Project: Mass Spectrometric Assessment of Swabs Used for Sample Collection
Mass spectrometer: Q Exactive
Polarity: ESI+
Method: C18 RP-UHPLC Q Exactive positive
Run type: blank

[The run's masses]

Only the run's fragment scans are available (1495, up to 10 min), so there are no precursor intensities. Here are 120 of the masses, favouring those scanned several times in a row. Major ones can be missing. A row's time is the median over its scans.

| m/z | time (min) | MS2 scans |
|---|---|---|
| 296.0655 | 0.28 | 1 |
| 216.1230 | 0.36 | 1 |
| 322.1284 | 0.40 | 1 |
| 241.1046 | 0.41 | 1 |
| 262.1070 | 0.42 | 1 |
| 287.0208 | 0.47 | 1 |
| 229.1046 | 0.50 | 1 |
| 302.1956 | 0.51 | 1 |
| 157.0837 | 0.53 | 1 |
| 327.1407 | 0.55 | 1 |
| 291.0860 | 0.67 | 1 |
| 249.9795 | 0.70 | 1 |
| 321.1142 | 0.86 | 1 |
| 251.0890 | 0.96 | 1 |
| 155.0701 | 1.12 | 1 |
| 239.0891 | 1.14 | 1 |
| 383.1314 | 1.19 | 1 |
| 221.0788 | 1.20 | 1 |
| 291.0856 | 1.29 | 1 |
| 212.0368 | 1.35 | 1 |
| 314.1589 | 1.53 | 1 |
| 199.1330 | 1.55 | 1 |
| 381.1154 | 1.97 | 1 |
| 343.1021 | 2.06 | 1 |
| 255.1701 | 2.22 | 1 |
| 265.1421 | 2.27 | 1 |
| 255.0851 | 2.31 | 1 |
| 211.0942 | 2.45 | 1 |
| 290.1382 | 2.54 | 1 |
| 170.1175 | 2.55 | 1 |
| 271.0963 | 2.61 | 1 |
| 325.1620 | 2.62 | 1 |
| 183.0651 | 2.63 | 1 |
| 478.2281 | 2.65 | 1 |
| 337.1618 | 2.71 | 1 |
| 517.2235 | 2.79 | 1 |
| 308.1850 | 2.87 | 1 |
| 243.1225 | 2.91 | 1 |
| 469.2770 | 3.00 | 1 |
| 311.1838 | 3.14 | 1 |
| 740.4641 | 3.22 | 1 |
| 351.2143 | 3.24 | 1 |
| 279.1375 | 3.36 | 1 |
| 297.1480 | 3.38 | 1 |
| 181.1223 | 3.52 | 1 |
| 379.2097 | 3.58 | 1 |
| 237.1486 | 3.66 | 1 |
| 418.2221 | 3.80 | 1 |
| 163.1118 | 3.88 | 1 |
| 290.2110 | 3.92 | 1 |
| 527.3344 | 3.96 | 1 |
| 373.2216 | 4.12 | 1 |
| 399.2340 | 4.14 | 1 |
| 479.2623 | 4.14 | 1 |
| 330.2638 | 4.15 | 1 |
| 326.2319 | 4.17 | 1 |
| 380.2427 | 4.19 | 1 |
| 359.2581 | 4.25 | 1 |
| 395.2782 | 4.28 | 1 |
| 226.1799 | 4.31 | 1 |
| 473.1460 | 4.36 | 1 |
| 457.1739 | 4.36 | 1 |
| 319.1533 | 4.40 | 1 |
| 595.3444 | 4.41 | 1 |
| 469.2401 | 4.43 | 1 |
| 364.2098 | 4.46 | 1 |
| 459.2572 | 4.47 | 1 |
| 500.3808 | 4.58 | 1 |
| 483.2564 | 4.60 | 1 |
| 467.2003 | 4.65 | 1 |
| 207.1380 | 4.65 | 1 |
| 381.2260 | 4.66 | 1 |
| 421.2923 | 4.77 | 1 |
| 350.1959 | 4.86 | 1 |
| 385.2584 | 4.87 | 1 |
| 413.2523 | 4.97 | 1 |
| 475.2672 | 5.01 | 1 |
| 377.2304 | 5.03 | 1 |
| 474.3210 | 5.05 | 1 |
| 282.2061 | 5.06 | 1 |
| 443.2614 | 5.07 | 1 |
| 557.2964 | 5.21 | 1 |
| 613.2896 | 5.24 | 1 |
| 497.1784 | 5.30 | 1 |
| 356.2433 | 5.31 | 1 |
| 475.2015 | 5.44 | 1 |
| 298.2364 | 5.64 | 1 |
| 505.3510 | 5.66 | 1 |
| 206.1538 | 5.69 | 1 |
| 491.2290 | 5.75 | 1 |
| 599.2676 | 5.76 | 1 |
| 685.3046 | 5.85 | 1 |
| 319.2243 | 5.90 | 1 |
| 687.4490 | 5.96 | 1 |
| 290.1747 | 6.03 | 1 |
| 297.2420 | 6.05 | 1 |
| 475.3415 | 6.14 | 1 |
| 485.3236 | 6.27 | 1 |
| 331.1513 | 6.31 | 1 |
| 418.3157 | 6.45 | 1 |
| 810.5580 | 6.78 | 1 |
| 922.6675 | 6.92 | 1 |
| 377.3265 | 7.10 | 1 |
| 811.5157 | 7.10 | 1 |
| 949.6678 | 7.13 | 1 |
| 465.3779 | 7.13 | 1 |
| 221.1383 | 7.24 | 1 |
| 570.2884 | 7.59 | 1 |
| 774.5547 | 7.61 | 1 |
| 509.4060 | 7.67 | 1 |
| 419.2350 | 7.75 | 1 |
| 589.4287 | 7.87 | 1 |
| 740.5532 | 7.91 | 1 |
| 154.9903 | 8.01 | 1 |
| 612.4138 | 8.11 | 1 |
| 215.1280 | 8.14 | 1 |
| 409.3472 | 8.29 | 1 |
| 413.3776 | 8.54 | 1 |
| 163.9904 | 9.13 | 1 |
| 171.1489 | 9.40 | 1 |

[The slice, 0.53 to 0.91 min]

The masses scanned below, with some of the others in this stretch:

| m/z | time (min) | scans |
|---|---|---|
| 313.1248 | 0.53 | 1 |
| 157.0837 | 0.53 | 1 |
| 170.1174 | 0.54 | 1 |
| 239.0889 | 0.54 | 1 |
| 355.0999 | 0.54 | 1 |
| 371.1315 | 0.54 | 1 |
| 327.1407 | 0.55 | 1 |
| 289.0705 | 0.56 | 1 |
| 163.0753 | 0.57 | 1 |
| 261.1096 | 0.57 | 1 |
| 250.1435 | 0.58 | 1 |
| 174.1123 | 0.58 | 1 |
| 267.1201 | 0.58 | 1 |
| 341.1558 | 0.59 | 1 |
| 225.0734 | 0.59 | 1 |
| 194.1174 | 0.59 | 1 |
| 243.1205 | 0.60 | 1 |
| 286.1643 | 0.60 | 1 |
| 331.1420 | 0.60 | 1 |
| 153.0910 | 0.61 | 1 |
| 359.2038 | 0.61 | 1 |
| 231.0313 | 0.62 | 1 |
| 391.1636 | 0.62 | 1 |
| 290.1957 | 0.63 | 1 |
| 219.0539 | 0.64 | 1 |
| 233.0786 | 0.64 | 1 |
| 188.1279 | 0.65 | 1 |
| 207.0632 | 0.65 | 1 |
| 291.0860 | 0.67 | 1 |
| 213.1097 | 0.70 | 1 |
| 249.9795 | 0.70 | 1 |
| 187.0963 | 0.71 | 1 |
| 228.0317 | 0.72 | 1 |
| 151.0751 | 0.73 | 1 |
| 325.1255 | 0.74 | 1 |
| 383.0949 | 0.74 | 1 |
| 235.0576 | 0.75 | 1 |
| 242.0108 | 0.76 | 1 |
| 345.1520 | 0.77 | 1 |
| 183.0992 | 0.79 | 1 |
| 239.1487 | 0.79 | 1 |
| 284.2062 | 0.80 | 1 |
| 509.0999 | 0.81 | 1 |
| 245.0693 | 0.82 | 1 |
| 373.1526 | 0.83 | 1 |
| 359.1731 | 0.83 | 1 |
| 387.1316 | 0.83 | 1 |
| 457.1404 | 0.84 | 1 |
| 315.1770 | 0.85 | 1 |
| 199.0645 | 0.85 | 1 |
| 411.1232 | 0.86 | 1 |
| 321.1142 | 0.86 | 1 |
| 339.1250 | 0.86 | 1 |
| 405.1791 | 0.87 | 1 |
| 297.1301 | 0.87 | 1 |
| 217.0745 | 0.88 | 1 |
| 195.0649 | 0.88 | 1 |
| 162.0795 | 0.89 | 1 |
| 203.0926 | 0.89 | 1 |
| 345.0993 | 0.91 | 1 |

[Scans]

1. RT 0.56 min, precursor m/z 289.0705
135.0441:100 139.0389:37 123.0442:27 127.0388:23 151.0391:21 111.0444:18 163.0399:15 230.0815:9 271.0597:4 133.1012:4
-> Ion C15H13O6+, likely [M+H]+ of C15H12O6; structure open. Estimated probability 0.96.
Possible structures for C15H12O6 [M+H]+ (probability):
  2-(3,4-dihydroxyphenyl)-2H-chromene-3,5,7-triol, OC1=Cc2c(O)cc(O)cc2OC1c1ccc(O)c(O)c1: 0.12
  Oc1ccc2c(c1)OC1c3c(O)cc(O)cc3OC2C1O: 0.06
  2-(2,6-dihydroxyphenyl)-5,7-dihydroxy-4H-chromen-3-one, O=C1Cc2c(O)cc(O)cc2OC1c1c(O)cccc1O: 0.05
  not listed: 0.77
Fragment ions:
  271.0597 C15H11O5+
  163.0399 C9H7O3+
  151.0391 C8H7O3+
  139.0389 C7H7O3+
  135.0441 C8H7O2+
  127.0388 C6H7O3+
  123.0442 C7H7O2+
  111.0444 C6H7O2+

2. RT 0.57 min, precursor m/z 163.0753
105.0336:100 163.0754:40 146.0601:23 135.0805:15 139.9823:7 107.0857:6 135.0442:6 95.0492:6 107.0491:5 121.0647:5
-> The ion is C10H11O2+. Estimated probability 1.00.
Possible structures for C10H10O2 [M+H]+ (probability):
  Allyl benzoate, C=CCOC(=O)c1ccccc1: 0.20
  Benzoylacetone, CC(=O)CC(=O)c1ccccc1: 0.10
  cyclopropyl benzoate, O=C(OC1CC1)c1ccccc1: 0.06
  not listed: 0.64
Fragment ions:
  163.0754 C10H11O2+ (precursor)
  135.0805 C9H11O+
  135.0442 C8H7O2+
  121.0647 C8H9O+
  107.0857 C8H11+
  107.0491 C7H7O+
  105.0336 C7H5O+
  95.0492 C6H7O+

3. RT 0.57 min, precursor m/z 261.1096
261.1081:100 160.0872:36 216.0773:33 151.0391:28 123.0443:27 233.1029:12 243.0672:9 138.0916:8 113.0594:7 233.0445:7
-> Small ions: 160.0872 C9H10N3+, 138.0916 C8H12NO+, 123.0443 C7H7O2+. Formula: undetermined. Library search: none.

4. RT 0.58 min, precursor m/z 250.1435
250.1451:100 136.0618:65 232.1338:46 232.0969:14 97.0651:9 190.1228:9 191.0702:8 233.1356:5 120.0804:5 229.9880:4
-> Tentative composition C14H20NO3+.

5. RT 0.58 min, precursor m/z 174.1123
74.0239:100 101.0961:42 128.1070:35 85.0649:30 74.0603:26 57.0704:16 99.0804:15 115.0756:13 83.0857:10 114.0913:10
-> Ion C8H16NO3+, likely [M+H]+ of C8H15NO3; structure open. Estimated probability 0.96. Class: Carboxylic acids and derivatives.
Possible structures for C8H15NO3 [M+H]+ (probability):
  2-amino-4-oxooctanoic acid, CCCCC(=O)CC(N)C(=O)O: 0.24
  CC(C)CC(=O)CC(N)C(=O)O (in silico): 0.06
  not listed: 0.70
Fragment ions:
  128.1070 C7H14NO+
  115.0756 C6H11O2+
  114.0913 C6H12NO+
  101.0961 C6H13O+
  99.0804 C6H11O+
  85.0649 C5H9O+
  83.0857 C6H11+
  74.0603 C3H8NO+
  74.0239 C2H4NO2+
  57.0704 C4H9+

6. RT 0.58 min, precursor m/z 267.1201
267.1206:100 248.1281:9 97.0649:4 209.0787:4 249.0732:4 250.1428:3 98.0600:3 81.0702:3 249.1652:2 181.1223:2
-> Tentative composition C12H20NaO5+. This scan alone may not settle the call.

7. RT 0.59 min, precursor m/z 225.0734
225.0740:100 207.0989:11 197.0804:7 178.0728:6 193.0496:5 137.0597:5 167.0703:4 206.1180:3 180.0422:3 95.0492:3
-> The ion is C9H14NaO5+. This ion alone may not settle the call.

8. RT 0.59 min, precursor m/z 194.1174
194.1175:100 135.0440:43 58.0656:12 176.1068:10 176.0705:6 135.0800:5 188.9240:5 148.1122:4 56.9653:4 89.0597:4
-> The ion is C11H16NO2+. Estimated probability 0.98.
Fragment ions:
  194.1175 C11H16NO2+ (precursor)
  176.1068 C11H14NO+
  148.1122 C10H14N+
  135.0800 C9H11O+
  135.0440 C8H7O2+
  58.0656 C3H8N+

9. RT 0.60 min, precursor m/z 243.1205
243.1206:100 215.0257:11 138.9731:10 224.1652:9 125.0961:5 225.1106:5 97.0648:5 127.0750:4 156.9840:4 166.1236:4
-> Neutral losses: H2O to 225.1106. Formula: undetermined. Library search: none.

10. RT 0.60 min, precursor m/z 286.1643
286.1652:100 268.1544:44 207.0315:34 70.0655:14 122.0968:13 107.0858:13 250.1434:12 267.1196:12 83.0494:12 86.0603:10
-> Tentative composition C14H24NO5+. Estimated probability 0.81.
Fragment ions:
  286.1652 C14H24NO5+ (precursor)
  268.1544 C14H22NO4+
  250.1434 C14H20NO3+
  122.0968 C8H12N+
  107.0858 C8H11+
  86.0603 C4H8NO+
  83.0494 C5H7O+
  70.0655 C4H8N+

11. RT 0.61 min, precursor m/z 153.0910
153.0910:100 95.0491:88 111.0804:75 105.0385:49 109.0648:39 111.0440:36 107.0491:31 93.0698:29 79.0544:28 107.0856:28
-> The ion is C9H13O2+. Estimated probability 1.00.
Fragment ions:
  153.0910 C9H13O2+ (precursor)
  111.0804 C7H11O+
  111.0440 C6H7O2+
  109.0648 C7H9O+
  107.0856 C8H11+
  107.0491 C7H7O+
  95.0491 C6H7O+
  93.0698 C7H9+
  79.0544 C6H7+

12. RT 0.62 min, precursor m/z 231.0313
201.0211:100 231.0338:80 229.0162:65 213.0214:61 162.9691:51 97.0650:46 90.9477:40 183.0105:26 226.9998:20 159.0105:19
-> Neutral losses: H2O to 213.0214, CH2O to 201.0211, C5H8 to 162.9691. Formula candidates: C9H11O5S+ 0.77. The first would be C9H10O5S as [M+H]+. Under C9H11O5S+: assigned ions: 213.0214 C9H9O4S+, 201.0211 C8H9O4S+, 183.0105 C8H7O3S+, 162.9691 C4H3O5S+, 159.0105 C6H7O3S+, 97.0650 C6H9O+. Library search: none.

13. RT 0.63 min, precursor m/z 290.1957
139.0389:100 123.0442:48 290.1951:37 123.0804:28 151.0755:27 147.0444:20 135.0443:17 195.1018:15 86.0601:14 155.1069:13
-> Tentative composition C14H28NO5+. This spectrum alone may not be enough to confirm it. Estimated probability 0.52.
Fragment ions:
  290.1951 C14H28NO5+ (precursor)
  195.1018 C11H15O3+
  155.1069 C9H15O2+
  151.0755 C9H11O2+
  147.0444 C9H7O2+
  139.0389 C7H7O3+
  135.0443 C8H7O2+
  123.0442 C7H7O2+

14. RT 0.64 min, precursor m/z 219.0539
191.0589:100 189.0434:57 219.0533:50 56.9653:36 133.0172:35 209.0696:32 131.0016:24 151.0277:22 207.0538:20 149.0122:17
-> Reads as calcium adduct ion (CaC7H15O5+). Estimated probability 0.96.

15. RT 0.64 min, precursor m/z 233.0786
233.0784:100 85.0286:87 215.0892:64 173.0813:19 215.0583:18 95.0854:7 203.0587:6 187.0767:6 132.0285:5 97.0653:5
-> Small ions: 97.0653 C6H9O+, 95.0854 C7H11+, 85.0286 C4H5O2+. Formula: undetermined. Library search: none.

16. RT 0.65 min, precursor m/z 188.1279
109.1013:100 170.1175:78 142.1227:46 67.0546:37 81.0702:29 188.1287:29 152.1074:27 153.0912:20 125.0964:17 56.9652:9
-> The ion is C9H18NO3+. Estimated probability 1.00.
Fragment ions:
  188.1287 C9H18NO3+ (precursor)
  170.1175 C9H16NO2+
  153.0912 C9H13O2+
  152.1074 C9H14NO+
  142.1227 C8H16NO+
  109.1013 C8H13+
  81.0702 C6H9+
  67.0546 C5H7+

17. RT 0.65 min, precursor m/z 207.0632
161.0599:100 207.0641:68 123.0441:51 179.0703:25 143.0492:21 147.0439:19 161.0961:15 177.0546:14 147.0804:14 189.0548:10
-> Small ions: 123.0441 C7H7O2+. Formula: undetermined. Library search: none.

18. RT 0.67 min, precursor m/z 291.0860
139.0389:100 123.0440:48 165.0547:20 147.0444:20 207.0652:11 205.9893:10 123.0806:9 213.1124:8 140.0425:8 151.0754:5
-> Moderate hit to epicatechin, Oc1cc(O)c2c(c1)OC(c1ccc(O)c(O)c1)C(O)C2; C15H14O6 as [M+H]+. The formula is firmer than the structure. Alternative with the same formula: 3`,4,4`,5,7-Pentahydroxyflavan (Oc1cc(O)c2c(c1)OC(c1ccc(O)c(O)c1)CC2O).
Fragment ions:
  207.0652 C11H11O4+
  165.0547 C9H9O3+
  147.0444 C9H7O2+
  139.0389 C7H7O3+
  123.0440 C7H7O2+

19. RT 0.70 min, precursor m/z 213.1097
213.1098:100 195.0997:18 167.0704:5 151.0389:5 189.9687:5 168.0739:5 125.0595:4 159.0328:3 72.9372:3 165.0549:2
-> Tentative composition C9H18NaO4+. This spectrum alone may not be enough to confirm it.

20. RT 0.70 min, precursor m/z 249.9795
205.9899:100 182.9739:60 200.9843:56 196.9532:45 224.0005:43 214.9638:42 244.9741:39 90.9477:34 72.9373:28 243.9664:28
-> Likely inorganic or metal-containing ion. Estimated probability 0.80.

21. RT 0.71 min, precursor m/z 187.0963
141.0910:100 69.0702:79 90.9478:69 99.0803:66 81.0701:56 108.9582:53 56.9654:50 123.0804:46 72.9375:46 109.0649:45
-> Ion C9H15O4+, likely [M+H]+ of C9H14O4; structure open. Estimated probability 0.94.
Fragment ions:
  141.0910 C8H13O2+
  109.0649 C7H9O+
  99.0803 C6H11O+
  81.0701 C6H9+
  69.0702 C5H9+

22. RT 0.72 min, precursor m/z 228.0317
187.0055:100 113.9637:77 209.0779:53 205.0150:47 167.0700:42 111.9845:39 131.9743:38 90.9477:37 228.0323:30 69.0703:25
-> Reads as iron adduct ion (FeC8H14NO3+). Estimated probability 0.83.

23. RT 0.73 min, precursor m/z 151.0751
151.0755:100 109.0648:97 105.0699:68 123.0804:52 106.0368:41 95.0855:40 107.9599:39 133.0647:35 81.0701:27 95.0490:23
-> The ion is C9H11O2+. Estimated probability 1.00.
Fragment ions:
  151.0755 C9H11O2+ (precursor)
  133.0647 C9H9O+
  109.0648 C7H9O+
  105.0699 C8H9+
  95.0855 C7H11+
  95.0490 C6H7O+
  81.0701 C6H9+

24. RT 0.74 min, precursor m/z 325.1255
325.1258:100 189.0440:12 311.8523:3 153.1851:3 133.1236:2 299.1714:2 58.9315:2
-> Tentative composition C14H22NaO7+. This scan alone may not settle the call.

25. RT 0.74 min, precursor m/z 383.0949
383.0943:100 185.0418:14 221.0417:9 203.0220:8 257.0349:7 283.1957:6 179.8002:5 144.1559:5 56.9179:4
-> Tentative composition C15H20NaO10+.

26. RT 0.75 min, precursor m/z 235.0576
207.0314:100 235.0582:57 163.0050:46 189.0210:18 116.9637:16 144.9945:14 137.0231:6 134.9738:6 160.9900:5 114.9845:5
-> Likely siloxane background ion. Estimated probability 0.95.

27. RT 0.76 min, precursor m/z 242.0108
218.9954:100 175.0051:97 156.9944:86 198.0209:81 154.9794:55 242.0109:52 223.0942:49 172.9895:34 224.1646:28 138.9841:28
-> Reads as iron adduct ion (FeC8H12NO4+). Estimated probability 0.71.

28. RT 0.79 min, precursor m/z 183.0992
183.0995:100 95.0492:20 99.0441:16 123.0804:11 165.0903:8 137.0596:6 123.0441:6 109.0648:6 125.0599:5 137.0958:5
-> Likely inorganic or metal-containing ion. This scan alone may not settle the call. Estimated probability 0.78.

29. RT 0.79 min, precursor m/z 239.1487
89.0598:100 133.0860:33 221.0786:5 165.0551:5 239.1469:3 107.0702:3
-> The ion is C10H23O6+. Estimated probability 1.00. Class: Organooxygen compounds. Possibly formed in the source.
Fragment ions:
  239.1469 C10H23O6+ (precursor)
  133.0860 C6H13O3+
  89.0598 C4H9O2+

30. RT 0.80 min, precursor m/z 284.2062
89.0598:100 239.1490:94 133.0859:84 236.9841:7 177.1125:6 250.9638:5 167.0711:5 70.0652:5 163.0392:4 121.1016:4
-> [M+NH4]+ of C12H26O6; best candidate, uncertain: 3,6,9,12,15-Pentaoxaheptadecan-1-ol, CCOCCOCCOCCOCCOCCO. Estimated probability 0.53. Class: Organooxygen compounds.
Possible structures for C12H26O6 [M+NH4]+ (probability):
  3,6,9,12,15-Pentaoxaheptadecan-1-ol, CCOCCOCCOCCOCCOCCO: 0.53
  not listed: 0.47
Fragment ions:
  239.1490 C10H23O6+
  133.0859 C6H13O3+
  121.1016 C9H13+
  89.0598 C4H9O2+

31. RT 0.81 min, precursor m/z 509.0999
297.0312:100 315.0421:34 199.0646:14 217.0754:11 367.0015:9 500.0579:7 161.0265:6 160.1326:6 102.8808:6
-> Formula candidates: C25H26BrN4OS+ 0.12. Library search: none.

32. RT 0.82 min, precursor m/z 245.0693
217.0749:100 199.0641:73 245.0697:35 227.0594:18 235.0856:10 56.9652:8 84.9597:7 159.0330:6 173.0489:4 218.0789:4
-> Likely metal adduct ion. Estimated probability 0.85.

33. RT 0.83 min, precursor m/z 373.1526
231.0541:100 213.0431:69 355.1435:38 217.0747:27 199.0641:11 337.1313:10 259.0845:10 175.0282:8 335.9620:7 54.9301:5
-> Tentative composition C18H21N4O5+.

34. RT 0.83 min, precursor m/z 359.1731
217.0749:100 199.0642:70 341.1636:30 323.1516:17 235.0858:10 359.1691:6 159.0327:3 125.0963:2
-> Neutral losses: H2O to 341.1636, 2 H2O to 323.1516. Formula: undetermined. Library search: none.

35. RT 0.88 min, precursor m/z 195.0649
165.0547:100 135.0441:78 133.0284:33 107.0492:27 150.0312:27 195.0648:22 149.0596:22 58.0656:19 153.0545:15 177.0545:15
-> The ion is C10H11O4+. Estimated probability 1.00.
Fragment ions:
  195.0648 C10H11O4+ (precursor)
  177.0545 C10H9O3+
  165.0547 C9H9O3+
  153.0545 C8H9O3+
  150.0312 C8H6O3+•
  149.0596 C9H9O2+
  135.0441 C8H7O2+
  133.0284 C8H5O2+
  107.0492 C7H7O+

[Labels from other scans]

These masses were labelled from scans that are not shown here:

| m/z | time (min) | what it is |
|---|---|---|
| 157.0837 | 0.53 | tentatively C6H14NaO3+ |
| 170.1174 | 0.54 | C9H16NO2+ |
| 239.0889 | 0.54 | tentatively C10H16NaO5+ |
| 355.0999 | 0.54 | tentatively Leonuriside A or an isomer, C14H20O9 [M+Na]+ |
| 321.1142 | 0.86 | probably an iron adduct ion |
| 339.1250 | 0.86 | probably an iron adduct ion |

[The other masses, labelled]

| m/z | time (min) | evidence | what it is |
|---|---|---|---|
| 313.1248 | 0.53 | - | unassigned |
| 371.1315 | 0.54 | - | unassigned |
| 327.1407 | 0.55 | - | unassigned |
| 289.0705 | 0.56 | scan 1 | probably C15H12O6 [M+H]+ |
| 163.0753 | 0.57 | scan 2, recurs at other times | C10H11O2+ (perhaps background, or a peak's tail) |
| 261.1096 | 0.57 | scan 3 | unassigned |
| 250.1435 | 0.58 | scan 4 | tentatively C14H20NO3+ |
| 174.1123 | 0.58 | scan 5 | probably C8H15NO3 [M+H]+ |
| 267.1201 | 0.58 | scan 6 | tentatively C12H20NaO5+ |
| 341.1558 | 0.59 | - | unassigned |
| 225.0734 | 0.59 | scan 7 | probably C9H14NaO5+ |
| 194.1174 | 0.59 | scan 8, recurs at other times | C11H16NO2+ (perhaps background, or a peak's tail) |
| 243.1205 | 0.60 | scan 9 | unassigned |
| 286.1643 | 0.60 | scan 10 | tentatively C14H24NO5+ |
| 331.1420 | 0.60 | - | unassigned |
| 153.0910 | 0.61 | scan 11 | C9H13O2+ |
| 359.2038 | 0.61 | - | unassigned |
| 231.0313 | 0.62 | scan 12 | unassigned |
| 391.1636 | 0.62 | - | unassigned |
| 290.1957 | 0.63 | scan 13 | tentatively C14H28NO5+ |
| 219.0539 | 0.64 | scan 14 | probably a calcium adduct ion |
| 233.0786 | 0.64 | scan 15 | unassigned |
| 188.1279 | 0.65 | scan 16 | C9H18NO3+ |
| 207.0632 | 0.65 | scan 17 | unassigned |
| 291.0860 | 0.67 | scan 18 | tentatively epicatechin or an isomer, C15H14O6 [M+H]+ |
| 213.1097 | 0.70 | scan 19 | tentatively C9H18NaO4+ |
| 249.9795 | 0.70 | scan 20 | probably an inorganic or metal-containing ion |
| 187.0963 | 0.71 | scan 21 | probably C9H14O4 [M+H]+ |
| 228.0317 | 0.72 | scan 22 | probably an iron adduct ion |
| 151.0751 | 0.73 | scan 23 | C9H11O2+ |
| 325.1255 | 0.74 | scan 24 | tentatively C14H22NaO7+ |
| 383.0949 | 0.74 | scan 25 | tentatively C15H20NaO10+ |
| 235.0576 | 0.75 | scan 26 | probably a siloxane background ion |
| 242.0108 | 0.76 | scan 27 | probably an iron adduct ion |
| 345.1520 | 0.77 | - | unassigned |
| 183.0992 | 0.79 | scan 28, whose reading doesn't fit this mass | unassigned |
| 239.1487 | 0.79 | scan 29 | C10H23O6+ |
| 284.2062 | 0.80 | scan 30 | tentatively 3,6,9,12,15-Pentaoxaheptadecan-1-ol, C12H26O6 [M+NH4]+, usually a lab contaminant |
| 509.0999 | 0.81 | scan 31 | unassigned |
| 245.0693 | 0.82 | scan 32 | probably a metal adduct ion |
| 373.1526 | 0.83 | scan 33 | tentatively C18H21N4O5+ |
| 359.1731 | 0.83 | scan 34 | unassigned |
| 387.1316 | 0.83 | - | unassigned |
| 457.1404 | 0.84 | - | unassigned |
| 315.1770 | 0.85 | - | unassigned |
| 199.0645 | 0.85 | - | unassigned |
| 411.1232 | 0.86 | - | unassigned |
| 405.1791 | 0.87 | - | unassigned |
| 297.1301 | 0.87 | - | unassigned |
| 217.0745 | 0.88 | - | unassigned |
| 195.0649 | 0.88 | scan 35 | C10H11O4+ |
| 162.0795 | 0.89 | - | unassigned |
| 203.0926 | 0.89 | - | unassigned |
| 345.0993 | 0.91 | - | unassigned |